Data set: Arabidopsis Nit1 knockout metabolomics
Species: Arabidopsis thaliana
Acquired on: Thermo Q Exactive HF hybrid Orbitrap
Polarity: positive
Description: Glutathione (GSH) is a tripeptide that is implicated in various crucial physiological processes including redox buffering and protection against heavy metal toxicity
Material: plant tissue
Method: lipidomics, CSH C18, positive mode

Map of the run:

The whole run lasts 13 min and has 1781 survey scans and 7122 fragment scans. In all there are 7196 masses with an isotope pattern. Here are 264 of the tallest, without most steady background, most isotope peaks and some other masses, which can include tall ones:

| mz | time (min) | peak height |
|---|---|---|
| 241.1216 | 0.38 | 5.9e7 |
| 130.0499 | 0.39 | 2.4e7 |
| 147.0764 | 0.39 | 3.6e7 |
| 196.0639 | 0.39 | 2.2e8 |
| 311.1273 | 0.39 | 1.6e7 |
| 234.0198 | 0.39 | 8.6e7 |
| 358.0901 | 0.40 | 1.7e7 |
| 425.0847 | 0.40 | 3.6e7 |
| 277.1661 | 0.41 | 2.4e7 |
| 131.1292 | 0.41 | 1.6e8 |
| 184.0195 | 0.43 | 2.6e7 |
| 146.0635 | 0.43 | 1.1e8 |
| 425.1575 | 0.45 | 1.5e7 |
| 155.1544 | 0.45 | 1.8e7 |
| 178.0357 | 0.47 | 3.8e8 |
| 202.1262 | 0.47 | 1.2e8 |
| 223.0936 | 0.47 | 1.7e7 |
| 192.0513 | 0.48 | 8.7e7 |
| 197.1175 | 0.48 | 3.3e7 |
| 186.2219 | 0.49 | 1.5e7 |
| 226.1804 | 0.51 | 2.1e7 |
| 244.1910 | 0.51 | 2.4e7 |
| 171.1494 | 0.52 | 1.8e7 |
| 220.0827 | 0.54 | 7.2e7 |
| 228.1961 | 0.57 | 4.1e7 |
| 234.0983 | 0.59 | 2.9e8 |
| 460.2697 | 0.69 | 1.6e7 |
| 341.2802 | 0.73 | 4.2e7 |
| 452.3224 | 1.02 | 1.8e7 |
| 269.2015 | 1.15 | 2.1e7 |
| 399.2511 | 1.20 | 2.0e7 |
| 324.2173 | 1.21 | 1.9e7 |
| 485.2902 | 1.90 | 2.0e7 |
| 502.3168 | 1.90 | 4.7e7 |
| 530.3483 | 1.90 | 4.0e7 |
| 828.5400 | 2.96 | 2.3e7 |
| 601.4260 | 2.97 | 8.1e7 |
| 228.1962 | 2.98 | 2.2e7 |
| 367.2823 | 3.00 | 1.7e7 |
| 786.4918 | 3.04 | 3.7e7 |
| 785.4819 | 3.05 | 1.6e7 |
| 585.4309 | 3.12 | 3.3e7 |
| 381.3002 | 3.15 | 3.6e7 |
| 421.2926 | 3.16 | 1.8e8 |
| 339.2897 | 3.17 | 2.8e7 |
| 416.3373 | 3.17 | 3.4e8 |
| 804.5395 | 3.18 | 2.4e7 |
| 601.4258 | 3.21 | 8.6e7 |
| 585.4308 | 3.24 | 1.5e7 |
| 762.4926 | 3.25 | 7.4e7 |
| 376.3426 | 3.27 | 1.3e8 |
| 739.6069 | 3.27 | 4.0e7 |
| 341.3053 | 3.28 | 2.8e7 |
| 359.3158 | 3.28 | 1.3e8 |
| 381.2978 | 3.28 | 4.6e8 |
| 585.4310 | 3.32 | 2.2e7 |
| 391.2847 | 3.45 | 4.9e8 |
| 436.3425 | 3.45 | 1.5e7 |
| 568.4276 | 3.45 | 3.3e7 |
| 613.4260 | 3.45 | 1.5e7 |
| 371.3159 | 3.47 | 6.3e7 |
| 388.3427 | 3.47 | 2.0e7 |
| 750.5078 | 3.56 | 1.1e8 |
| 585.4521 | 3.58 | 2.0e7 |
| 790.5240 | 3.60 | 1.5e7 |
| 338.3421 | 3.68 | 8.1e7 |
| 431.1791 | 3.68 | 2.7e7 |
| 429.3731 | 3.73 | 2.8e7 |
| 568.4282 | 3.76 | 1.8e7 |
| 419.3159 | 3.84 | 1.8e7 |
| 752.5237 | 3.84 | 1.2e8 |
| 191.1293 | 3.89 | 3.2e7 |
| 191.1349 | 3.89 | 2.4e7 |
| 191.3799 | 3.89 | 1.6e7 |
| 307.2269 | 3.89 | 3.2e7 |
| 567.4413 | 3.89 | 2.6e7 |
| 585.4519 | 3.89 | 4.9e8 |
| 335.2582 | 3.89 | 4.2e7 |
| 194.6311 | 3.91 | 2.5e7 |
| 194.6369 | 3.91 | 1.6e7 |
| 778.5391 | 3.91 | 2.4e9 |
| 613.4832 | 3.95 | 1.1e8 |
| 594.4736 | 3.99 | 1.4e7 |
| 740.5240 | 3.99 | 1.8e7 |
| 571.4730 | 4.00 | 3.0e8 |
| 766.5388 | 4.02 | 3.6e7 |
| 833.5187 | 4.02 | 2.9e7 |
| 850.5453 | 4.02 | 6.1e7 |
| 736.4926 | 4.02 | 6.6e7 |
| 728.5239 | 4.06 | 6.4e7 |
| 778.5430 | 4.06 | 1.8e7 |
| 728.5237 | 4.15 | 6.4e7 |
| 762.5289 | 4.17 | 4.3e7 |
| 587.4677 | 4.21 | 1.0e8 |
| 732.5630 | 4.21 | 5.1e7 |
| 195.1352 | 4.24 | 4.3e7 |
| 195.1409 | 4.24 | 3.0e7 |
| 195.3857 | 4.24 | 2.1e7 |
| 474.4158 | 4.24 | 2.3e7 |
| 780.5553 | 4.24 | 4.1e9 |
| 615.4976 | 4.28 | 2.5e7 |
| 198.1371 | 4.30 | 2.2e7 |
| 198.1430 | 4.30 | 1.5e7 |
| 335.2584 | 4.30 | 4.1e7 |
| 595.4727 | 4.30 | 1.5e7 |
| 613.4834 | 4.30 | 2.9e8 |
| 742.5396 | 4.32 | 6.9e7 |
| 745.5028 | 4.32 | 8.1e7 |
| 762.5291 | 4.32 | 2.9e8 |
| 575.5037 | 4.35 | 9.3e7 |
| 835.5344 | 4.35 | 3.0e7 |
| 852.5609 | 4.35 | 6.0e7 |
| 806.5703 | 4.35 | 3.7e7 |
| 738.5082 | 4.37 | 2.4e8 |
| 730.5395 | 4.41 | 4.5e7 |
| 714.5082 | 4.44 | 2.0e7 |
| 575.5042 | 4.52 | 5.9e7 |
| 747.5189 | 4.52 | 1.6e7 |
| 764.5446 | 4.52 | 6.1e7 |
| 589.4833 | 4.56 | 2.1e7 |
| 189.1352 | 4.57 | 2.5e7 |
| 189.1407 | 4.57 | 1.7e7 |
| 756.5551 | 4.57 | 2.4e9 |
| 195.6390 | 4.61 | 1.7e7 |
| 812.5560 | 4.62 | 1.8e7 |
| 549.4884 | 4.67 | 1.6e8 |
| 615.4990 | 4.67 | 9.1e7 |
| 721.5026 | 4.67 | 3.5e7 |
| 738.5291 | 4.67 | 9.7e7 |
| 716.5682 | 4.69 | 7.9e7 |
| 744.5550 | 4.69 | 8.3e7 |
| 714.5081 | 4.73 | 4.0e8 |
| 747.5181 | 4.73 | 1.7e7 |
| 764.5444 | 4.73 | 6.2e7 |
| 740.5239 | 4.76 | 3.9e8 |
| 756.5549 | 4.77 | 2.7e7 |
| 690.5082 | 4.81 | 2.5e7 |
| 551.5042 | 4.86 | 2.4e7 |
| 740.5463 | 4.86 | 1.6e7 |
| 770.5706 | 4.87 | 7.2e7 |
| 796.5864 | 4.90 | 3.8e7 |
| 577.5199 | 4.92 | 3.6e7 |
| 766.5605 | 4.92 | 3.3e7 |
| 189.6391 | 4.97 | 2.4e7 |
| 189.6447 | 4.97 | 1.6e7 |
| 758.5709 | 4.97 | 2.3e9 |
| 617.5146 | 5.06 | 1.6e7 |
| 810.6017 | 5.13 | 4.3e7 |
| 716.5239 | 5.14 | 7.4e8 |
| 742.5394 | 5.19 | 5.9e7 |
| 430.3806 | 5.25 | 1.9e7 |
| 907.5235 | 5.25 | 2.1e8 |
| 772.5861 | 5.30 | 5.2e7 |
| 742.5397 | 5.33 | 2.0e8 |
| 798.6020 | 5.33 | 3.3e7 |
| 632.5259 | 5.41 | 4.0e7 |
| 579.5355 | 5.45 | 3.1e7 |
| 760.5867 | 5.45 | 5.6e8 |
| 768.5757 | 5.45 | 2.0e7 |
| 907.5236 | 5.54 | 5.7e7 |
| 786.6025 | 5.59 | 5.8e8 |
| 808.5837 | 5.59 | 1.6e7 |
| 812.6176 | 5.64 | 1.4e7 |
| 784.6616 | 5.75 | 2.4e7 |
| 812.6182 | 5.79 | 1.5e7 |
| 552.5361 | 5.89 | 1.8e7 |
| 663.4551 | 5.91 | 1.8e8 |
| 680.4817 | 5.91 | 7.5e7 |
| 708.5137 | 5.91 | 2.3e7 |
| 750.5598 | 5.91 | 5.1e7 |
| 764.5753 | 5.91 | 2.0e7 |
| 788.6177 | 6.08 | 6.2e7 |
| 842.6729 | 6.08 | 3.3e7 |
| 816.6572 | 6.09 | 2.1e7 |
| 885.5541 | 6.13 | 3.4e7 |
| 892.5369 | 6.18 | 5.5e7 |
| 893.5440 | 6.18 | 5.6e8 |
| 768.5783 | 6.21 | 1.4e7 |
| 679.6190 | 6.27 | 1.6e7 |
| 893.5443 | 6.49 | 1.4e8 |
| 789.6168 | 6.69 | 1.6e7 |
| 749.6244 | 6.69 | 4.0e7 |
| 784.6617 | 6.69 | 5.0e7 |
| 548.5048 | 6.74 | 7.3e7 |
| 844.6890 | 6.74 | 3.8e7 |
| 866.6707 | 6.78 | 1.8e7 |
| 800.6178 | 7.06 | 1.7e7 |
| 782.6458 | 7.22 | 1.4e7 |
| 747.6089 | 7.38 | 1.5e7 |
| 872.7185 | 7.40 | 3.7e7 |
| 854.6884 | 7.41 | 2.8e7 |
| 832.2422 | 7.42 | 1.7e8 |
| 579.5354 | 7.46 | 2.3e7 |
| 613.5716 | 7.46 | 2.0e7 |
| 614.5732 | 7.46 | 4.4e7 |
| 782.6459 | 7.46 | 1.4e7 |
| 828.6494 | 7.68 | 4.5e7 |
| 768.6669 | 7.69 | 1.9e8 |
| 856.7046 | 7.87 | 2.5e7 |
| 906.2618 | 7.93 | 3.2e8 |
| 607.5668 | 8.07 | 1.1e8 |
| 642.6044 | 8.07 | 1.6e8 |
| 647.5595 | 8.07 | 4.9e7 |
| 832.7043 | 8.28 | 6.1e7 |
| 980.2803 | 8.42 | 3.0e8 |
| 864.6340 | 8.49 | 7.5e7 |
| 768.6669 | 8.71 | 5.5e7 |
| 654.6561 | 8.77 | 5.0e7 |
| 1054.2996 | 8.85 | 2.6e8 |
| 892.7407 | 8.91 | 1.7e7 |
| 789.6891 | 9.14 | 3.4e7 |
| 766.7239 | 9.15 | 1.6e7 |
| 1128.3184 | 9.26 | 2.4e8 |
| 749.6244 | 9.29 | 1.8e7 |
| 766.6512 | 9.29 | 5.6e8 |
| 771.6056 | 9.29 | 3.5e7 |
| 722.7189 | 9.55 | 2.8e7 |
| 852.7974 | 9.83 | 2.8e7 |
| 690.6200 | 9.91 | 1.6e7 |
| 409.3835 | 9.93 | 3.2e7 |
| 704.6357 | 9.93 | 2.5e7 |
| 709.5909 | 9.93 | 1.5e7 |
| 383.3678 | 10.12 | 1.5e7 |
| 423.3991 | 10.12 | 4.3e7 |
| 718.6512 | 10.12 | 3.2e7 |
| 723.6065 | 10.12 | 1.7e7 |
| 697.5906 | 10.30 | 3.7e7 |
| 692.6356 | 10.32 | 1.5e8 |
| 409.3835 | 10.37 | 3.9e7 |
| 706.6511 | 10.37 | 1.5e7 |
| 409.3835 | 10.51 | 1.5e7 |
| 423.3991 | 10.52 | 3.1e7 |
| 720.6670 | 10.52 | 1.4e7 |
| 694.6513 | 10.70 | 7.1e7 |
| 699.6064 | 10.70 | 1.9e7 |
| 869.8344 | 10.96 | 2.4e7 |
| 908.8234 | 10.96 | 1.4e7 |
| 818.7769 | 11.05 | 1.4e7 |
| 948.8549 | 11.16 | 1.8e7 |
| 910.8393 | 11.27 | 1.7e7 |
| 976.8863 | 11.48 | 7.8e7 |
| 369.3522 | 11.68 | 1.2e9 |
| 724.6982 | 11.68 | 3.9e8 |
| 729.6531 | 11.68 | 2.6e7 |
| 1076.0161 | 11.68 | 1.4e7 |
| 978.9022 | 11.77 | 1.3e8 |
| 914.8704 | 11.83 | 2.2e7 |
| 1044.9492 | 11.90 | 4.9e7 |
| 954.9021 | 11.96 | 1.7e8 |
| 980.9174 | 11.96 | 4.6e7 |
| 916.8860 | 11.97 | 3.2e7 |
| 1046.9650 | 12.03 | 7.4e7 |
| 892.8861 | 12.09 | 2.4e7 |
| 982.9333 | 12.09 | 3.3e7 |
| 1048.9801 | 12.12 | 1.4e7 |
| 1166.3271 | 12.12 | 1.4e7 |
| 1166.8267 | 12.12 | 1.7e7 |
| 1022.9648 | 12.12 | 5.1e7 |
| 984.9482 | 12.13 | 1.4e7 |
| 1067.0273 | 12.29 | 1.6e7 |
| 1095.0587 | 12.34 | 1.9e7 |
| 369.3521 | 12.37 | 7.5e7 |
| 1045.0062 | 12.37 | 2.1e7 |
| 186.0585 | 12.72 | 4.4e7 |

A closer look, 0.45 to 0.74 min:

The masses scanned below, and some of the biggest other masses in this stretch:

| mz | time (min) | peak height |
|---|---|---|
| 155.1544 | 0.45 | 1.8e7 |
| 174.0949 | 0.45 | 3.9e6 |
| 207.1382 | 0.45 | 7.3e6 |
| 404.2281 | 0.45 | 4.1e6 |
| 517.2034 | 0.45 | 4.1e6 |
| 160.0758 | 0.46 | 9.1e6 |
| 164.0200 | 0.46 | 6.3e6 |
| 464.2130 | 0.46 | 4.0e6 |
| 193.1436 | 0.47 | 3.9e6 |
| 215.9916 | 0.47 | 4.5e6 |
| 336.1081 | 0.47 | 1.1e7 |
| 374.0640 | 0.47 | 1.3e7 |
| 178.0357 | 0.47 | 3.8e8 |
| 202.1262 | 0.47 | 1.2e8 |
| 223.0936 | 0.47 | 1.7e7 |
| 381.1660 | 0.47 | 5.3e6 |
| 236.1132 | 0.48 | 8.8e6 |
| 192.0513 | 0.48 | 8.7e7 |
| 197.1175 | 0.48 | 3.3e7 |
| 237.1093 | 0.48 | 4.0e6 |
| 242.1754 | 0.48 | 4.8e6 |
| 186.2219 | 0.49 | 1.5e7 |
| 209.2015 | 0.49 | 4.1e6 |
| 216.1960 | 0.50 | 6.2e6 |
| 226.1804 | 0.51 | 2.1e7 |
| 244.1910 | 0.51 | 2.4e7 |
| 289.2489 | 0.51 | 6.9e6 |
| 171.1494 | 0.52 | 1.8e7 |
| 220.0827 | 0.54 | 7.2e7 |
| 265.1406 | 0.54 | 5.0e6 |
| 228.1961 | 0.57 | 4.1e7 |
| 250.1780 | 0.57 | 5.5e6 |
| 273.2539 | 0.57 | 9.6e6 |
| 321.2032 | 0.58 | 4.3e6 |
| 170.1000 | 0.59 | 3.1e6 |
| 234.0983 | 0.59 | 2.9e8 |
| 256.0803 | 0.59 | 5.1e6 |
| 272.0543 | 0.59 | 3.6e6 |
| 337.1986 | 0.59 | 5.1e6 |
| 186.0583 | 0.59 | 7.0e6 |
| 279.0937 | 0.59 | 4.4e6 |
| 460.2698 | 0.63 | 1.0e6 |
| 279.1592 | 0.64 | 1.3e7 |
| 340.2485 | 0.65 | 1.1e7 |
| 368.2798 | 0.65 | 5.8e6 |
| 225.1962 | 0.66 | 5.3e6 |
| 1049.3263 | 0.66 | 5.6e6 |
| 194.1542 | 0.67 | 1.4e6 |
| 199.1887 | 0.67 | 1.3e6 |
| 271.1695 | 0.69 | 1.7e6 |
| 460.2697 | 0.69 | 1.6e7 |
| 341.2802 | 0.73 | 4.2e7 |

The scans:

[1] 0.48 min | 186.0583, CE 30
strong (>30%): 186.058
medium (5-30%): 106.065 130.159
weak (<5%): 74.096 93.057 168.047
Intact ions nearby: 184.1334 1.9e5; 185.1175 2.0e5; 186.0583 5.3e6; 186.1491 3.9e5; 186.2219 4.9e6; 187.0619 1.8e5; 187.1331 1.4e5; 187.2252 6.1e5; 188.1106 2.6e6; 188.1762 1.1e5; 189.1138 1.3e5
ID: Best ion formula, uncertain: C8H12NO2S+. This spectrum alone may not be enough to confirm it. The spectrum may be mixed.

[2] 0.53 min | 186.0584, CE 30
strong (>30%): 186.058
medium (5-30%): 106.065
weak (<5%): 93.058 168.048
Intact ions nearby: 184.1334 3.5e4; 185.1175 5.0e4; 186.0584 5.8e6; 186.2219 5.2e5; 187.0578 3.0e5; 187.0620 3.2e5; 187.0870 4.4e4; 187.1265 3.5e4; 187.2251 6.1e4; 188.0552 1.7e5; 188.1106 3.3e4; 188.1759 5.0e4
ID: Best ion formula, uncertain: C8H12NO2S+. This spectrum alone may not be enough to confirm it. (p = 0.84).
Peak assignments: m/z 93.058 C6H7N+•; m/z 106.065 C7H8N+ (loss of CH4O2S); m/z 168.048 C8H10NOS+ (loss of H2O); m/z 186.058 C8H12NO2S+ precursor

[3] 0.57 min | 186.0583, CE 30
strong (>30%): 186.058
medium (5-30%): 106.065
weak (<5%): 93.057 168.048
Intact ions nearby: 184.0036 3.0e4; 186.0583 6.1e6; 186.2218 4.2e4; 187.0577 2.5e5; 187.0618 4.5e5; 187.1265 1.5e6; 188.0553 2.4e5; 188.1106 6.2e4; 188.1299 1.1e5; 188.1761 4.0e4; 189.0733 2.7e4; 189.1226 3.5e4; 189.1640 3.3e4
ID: Best ion formula, uncertain: C8H12NO2S+. This spectrum alone may not be enough to confirm it. (p = 0.58).
Peak assignments: m/z 93.057 C6H7N+•; m/z 106.065 C7H8N+ (loss of CH4O2S); m/z 168.048 C8H10NOS+ (loss of H2O); m/z 186.058 C8H12NO2S+ precursor

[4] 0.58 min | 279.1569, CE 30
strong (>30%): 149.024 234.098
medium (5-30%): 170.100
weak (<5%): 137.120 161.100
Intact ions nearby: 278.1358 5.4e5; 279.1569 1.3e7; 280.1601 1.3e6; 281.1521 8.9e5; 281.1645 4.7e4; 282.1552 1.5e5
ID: Composition C14H24NaO4+; not identified further. Another ion of the same compound would help confirm this. Some main peaks are unassigned, so the spectrum may be mixed.

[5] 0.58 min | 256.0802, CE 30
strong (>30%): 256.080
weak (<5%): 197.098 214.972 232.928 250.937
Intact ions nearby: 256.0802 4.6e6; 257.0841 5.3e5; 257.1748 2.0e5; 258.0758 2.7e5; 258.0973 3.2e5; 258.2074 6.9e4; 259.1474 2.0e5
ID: Composition C10H19NNaOS2+; not identified further. Another ion of the same compound would help confirm this.

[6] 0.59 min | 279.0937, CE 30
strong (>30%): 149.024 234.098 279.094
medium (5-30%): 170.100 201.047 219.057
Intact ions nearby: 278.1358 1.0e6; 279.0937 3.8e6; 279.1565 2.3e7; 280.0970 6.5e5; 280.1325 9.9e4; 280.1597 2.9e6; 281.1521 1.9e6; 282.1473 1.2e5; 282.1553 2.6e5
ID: Composition C18H16OP+; not identified further. The spectrum may be mixed.

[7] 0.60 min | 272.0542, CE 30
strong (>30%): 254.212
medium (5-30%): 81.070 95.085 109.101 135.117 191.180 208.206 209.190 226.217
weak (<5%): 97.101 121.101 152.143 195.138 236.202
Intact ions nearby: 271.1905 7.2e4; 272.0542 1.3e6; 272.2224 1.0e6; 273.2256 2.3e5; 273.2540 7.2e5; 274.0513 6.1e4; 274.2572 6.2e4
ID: Comes out with scan 5, and the two masses fit one molecule, C10H19NOS2, as [M+Na]+ there and [M+K]+ here. So this ion is probably C10H19KNOS2+.

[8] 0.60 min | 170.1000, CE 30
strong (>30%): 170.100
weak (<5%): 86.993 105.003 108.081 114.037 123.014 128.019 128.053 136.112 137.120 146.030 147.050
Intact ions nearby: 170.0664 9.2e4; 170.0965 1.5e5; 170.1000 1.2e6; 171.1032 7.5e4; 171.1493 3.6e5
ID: Composition C9H16NS+; not identified further. Possibly formed in the source.

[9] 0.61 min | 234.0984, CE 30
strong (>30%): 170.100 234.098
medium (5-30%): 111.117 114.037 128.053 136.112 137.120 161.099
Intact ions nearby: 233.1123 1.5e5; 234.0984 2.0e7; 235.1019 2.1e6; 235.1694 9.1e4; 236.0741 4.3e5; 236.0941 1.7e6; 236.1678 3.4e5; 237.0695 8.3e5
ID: Appears at about the same time as scan 5, and together they fit one molecule, C10H19NOS2, as [M+Na]+ there and [M+H]+ here. C10H19NOS2, seen as [M+H]+. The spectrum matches 1-isothiocyanato-8-methanesulfinyloctane, CS(=O)CCCCCCCCN=C=S (MSI level 2). Class: Organosulfur compounds > Sulfoxides.
Peak assignments: m/z 114.037 C5H8NS+ (*CCCCN=C=S); m/z 128.053 C6H10NS+ (*CCCCCN=C=S); m/z 136.112 C9H14N+; m/z 161.099 C8H17OS+ (*CCCCCCCS(C)=O); m/z 170.100 C9H16NS+ (*CCCCCCCCN=C=S); m/z 234.098 C10H20NOS2+ precursor

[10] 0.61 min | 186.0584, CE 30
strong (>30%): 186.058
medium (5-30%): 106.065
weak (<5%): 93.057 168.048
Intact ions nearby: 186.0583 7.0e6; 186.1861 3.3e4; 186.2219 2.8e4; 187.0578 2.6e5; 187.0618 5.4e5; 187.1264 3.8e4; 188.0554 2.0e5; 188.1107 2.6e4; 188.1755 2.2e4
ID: Best ion formula, uncertain: C8H12NO2S+. This spectrum alone may not be enough to confirm it. (p = 0.72).
Peak assignments: m/z 93.057 C6H7N+•; m/z 106.065 C7H8N+ (loss of CH4O2S); m/z 168.048 C8H10NOS+ (loss of H2O); m/z 186.058 C8H12NO2S+ precursor

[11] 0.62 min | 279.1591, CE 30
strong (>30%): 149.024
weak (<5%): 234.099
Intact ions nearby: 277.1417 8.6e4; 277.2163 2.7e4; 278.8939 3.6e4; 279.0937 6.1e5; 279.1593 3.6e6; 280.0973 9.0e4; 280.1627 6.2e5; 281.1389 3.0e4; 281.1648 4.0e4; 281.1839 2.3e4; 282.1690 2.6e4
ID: Tentatively Dibutyl phthalate, CCCCOC(=O)c1ccccc1C(=O)OCCCC or a related isomer (C16H22O4, [M+H]+). (p = 0.50). Class: Benzene and substituted derivatives.
Peak assignments: m/z 149.024 C8H5O3+ (loss of C8H18O)

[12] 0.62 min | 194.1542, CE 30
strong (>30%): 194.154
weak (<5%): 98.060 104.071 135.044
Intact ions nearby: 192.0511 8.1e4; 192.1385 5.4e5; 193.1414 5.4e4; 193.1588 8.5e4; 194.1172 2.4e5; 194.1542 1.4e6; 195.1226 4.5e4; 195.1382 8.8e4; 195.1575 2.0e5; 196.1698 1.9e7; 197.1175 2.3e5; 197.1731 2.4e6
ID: Composition C12H20NO+; not identified further. Another ion of the same compound would help confirm this.

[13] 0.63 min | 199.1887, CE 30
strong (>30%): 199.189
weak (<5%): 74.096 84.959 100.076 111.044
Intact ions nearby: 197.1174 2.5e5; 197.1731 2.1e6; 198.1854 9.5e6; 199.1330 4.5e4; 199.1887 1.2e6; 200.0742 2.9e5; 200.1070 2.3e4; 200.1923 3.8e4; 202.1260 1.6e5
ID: Best ion formula, uncertain: C12H24NO+. The selected precursor is its M+1 isotope peak.

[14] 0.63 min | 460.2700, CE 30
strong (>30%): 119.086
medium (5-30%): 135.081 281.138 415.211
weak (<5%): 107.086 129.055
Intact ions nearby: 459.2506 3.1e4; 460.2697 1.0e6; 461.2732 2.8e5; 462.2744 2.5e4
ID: Best ion formula, uncertain: C26H38NO6+. This scan alone may not settle the call. (p = 0.80).
Peak assignments: m/z 119.086 C9H11+; m/z 135.081 C9H11O+; m/z 281.138 C15H21O5+ (loss of C11H17NO); m/z 415.211 C24H31O6+ (loss of C2H7N)

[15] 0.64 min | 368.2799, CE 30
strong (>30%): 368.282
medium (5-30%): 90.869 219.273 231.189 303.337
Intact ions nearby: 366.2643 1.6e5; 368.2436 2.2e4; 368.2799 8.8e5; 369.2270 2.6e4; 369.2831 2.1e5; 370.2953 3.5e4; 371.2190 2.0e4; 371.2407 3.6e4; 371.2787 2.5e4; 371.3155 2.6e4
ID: Composition C21H38NO4+; not identified further. This scan alone may not settle the call.

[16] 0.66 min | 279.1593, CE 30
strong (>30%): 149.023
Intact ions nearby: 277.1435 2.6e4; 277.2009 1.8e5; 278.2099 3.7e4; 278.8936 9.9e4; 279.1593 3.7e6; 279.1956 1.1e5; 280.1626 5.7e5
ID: Ion C16H23O4+, likely [M+H]+ of C16H22O4; structure open. (p = 0.74). Class: Benzene and substituted derivatives.
Chance of each structure for C16H22O4 [M+H]+: Dibutyl phthalate, CCCCOC(=O)c1ccccc1C(=O)OCCCC, p=0.41; something else, p=0.59
Peak assignments: m/z 149.023 C8H5O3+ (loss of C8H18O)

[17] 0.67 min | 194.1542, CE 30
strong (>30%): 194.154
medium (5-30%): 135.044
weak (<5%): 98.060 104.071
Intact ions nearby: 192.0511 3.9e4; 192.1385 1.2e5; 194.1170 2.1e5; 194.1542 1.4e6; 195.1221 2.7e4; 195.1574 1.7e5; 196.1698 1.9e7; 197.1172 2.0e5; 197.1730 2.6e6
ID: Best ion formula, uncertain: C12H20NO+. Another ion of the same compound would help confirm this.

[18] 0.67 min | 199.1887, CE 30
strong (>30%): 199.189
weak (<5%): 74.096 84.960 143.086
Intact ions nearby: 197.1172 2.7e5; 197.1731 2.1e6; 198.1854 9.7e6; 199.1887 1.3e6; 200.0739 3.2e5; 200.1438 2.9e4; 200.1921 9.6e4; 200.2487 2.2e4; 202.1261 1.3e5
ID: Best ion formula, uncertain: C12H24NO+. The selected precursor is its M+1 isotope peak.

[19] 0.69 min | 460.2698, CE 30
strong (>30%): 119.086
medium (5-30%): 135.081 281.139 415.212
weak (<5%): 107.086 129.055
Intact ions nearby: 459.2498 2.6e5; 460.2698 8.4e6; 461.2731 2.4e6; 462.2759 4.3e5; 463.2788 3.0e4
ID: Best ion formula, uncertain: C26H38NO6+. This scan alone may not settle the call. (p = 0.80).
Peak assignments: m/z 119.086 C9H11+; m/z 135.081 C9H11O+; m/z 281.139 C15H21O5+ (loss of C11H17NO); m/z 415.212 C24H31O6+ (loss of C2H7N)

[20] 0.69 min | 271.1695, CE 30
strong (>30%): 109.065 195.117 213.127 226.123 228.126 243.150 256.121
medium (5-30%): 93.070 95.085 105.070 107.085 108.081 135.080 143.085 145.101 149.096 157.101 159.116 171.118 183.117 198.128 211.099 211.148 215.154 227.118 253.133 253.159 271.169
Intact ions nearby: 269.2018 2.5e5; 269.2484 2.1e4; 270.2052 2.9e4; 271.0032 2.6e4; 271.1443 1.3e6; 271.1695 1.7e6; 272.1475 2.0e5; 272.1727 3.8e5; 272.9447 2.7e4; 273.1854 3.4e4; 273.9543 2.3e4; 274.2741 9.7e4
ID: Best ion formula, uncertain: C18H23O2+. (p = 0.59).
Chance of each structure for C18H22O2 [M+H]+: 6,11-dimethylhexadeca-3,5,7,9,11,13-hexaene-2,15-dione, CC(=O)C=CC=C(C)C=CC=CC(C)=CC=CC(C)=O, p=0.39; octadeca-3,15-dien-8,10-diyne-2,17-dione, CC(=O)C=CCCCC#CC#CCCCC=CC(C)=O, p=0.05; something else, p=0.56
Peak assignments: m/z 93.070 C7H9+ (loss of C11H14O2); m/z 95.085 C7H11+ (loss of C11H12O2); m/z 105.070 C8H9+ (loss of C10H14O2); m/z 107.085 C8H11+ (loss of C10H12O2); m/z 109.065 C7H9O+ (loss of C11H14O); m/z 135.080 C9H11O+ (loss of C9H12O); m/z 143.085 C11H11+ (loss of C7H12O2); m/z 145.101 C11H13+ (loss of C7H10O2); m/z 149.096 C10H13O+ (loss of C8H10O); m/z 157.101 C12H13+ (loss of C6H10O2); m/z 159.116 C12H15+ (loss of C6H8O2); m/z 171.118 C13H15+ (loss of C5H8O2); m/z 183.117 C14H15+ (loss of C4H8O2); m/z 195.117 C15H15+ (loss of C3H8O2); m/z 211.148 C16H19+ (loss of C2H4O2); m/z 213.127 C15H17O+ (loss of C3H6O); m/z 253.159 C18H21O+ (loss of H2O); m/z 271.169 C18H23O2+ precursor

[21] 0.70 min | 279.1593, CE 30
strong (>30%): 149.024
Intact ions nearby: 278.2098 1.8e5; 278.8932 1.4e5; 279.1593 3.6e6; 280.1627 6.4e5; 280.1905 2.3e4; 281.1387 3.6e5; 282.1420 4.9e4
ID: Tentatively Dibutyl phthalate, CCCCOC(=O)c1ccccc1C(=O)OCCCC or a related isomer (C16H22O4, [M+H]+). (p = 0.52). Class: Benzene and substituted derivatives.
Chance of each structure for C16H22O4 [M+H]+: Dibutyl phthalate, CCCCOC(=O)c1ccccc1C(=O)OCCCC, p=0.41; Diisobutyl phthalate, CC(C)COC(=O)c1ccccc1C(=O)OCC(C)C, p=0.04; Octyl hydrogen phthalate, CCCCCCCCOC(=O)c1ccccc1C(=O)O, p=0.04; something else, p=0.51
Peak assignments: m/z 149.024 C8H5O3+ (loss of C8H18O)

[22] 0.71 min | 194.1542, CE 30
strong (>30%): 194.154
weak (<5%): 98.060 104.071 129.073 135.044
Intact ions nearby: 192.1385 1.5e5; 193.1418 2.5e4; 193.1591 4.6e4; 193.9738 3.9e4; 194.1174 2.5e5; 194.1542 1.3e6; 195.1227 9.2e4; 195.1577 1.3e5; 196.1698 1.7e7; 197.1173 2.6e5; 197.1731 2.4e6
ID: Best ion formula, uncertain: C12H20NO+. Another ion of the same compound would help confirm this.

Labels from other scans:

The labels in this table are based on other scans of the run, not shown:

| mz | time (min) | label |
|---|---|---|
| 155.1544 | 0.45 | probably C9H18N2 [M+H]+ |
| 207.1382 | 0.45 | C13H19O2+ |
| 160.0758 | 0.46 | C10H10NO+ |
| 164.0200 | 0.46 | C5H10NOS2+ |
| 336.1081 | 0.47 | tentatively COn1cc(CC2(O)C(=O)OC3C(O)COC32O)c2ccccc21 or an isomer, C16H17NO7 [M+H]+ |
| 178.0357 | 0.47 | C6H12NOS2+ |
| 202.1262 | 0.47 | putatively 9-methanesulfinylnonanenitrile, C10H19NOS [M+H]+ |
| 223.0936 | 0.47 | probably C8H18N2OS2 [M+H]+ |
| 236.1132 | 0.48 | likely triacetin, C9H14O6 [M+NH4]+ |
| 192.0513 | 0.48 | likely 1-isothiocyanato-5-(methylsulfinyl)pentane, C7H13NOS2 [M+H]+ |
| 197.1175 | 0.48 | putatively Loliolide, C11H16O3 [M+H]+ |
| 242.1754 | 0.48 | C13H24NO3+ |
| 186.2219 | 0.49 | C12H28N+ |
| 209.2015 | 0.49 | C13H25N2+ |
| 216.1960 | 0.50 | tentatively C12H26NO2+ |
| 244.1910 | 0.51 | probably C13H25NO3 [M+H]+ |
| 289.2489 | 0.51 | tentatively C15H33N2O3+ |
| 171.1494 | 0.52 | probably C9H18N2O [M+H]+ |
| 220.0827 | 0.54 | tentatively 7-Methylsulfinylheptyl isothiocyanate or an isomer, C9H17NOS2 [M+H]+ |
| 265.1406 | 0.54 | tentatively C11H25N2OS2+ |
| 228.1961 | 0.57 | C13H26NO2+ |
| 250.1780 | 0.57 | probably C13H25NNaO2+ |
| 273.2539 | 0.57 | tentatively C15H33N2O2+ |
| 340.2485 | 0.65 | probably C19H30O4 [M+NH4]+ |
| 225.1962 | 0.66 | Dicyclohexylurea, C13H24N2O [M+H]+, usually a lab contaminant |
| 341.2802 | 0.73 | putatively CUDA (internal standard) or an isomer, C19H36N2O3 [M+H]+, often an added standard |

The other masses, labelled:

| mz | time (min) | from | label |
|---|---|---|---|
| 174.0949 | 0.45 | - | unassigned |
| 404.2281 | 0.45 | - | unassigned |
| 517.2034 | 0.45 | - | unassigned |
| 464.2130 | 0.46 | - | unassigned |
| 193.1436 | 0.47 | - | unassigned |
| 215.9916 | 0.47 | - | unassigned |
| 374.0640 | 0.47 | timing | probably [M+K]+ of the molecule that gives 336.1081 (tentatively COn1cc(CC2(O)C(=O)OC3C(O)COC32O)c2ccccc21 or an isomer) |
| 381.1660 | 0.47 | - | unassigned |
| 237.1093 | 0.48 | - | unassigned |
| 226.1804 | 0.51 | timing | probably [M+H-H2O]+ of the molecule that gives 244.1910 (C13H25NO3) |
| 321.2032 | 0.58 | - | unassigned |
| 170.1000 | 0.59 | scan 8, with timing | C9H16NS+, probably an in-source fragment of the molecule that gives 234.0983 (putatively 1-isothiocyanato-8-methanesulfinyloctane) |
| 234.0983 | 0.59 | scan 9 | putatively 1-isothiocyanato-8-methanesulfinyloctane, C10H19NOS2 [M+H]+ |
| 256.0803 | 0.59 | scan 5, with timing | probably [M+Na]+ of the molecule that gives 234.0983 (putatively 1-isothiocyanato-8-methanesulfinyloctane) |
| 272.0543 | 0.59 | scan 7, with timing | probably [M+K]+ of the molecule that gives 234.0983 (putatively 1-isothiocyanato-8-methanesulfinyloctane) |
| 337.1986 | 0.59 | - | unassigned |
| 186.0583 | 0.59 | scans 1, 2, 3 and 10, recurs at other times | tentatively C8H12NO2S+ (the spectrum may be mixed) (perhaps background, or a peak's tail) |
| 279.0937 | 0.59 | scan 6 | probably C18H16OP+ (the spectrum may be mixed) |
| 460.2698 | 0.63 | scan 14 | tentatively C26H38NO6+ |
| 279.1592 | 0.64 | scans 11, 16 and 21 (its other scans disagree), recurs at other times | tentatively Dibutyl phthalate or an isomer, C16H22O4 [M+H]+, usually a lab contaminant (perhaps background, or a peak's tail) |
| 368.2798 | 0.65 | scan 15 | probably C21H38NO4+ |
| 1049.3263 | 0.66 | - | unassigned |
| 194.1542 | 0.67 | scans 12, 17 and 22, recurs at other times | probably C12H20NO+ (perhaps background, or a peak's tail) |
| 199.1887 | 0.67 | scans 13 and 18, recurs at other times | perhaps an isotope peak of C12H24NO+ (perhaps background, or a peak's tail) |
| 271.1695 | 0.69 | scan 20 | tentatively C18H23O2+ |
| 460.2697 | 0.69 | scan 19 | tentatively C26H38NO6+ |

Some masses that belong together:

- At 0.47 min, 2 masses probably come from one molecule, tentatively COn1cc(CC2(O)C(=O)OC3C(O)COC32O)c2ccccc21 or an isomer (C16H17NO7): 336.1081 [M+H]+ and 374.0640 [M+K]+.
- At 0.51 min, 2 masses probably come from one molecule, C13H25NO3: 244.1910 [M+H]+ and 226.1804 [M+H-H2O]+.
- At 0.59 min, 4 masses probably come from one molecule, putatively 1-isothiocyanato-8-methanesulfinyloctane (C10H19NOS2): 234.0983 [M+H]+, 256.0803 [M+Na]+, 272.0543 [M+K]+ and 170.1000 fragment.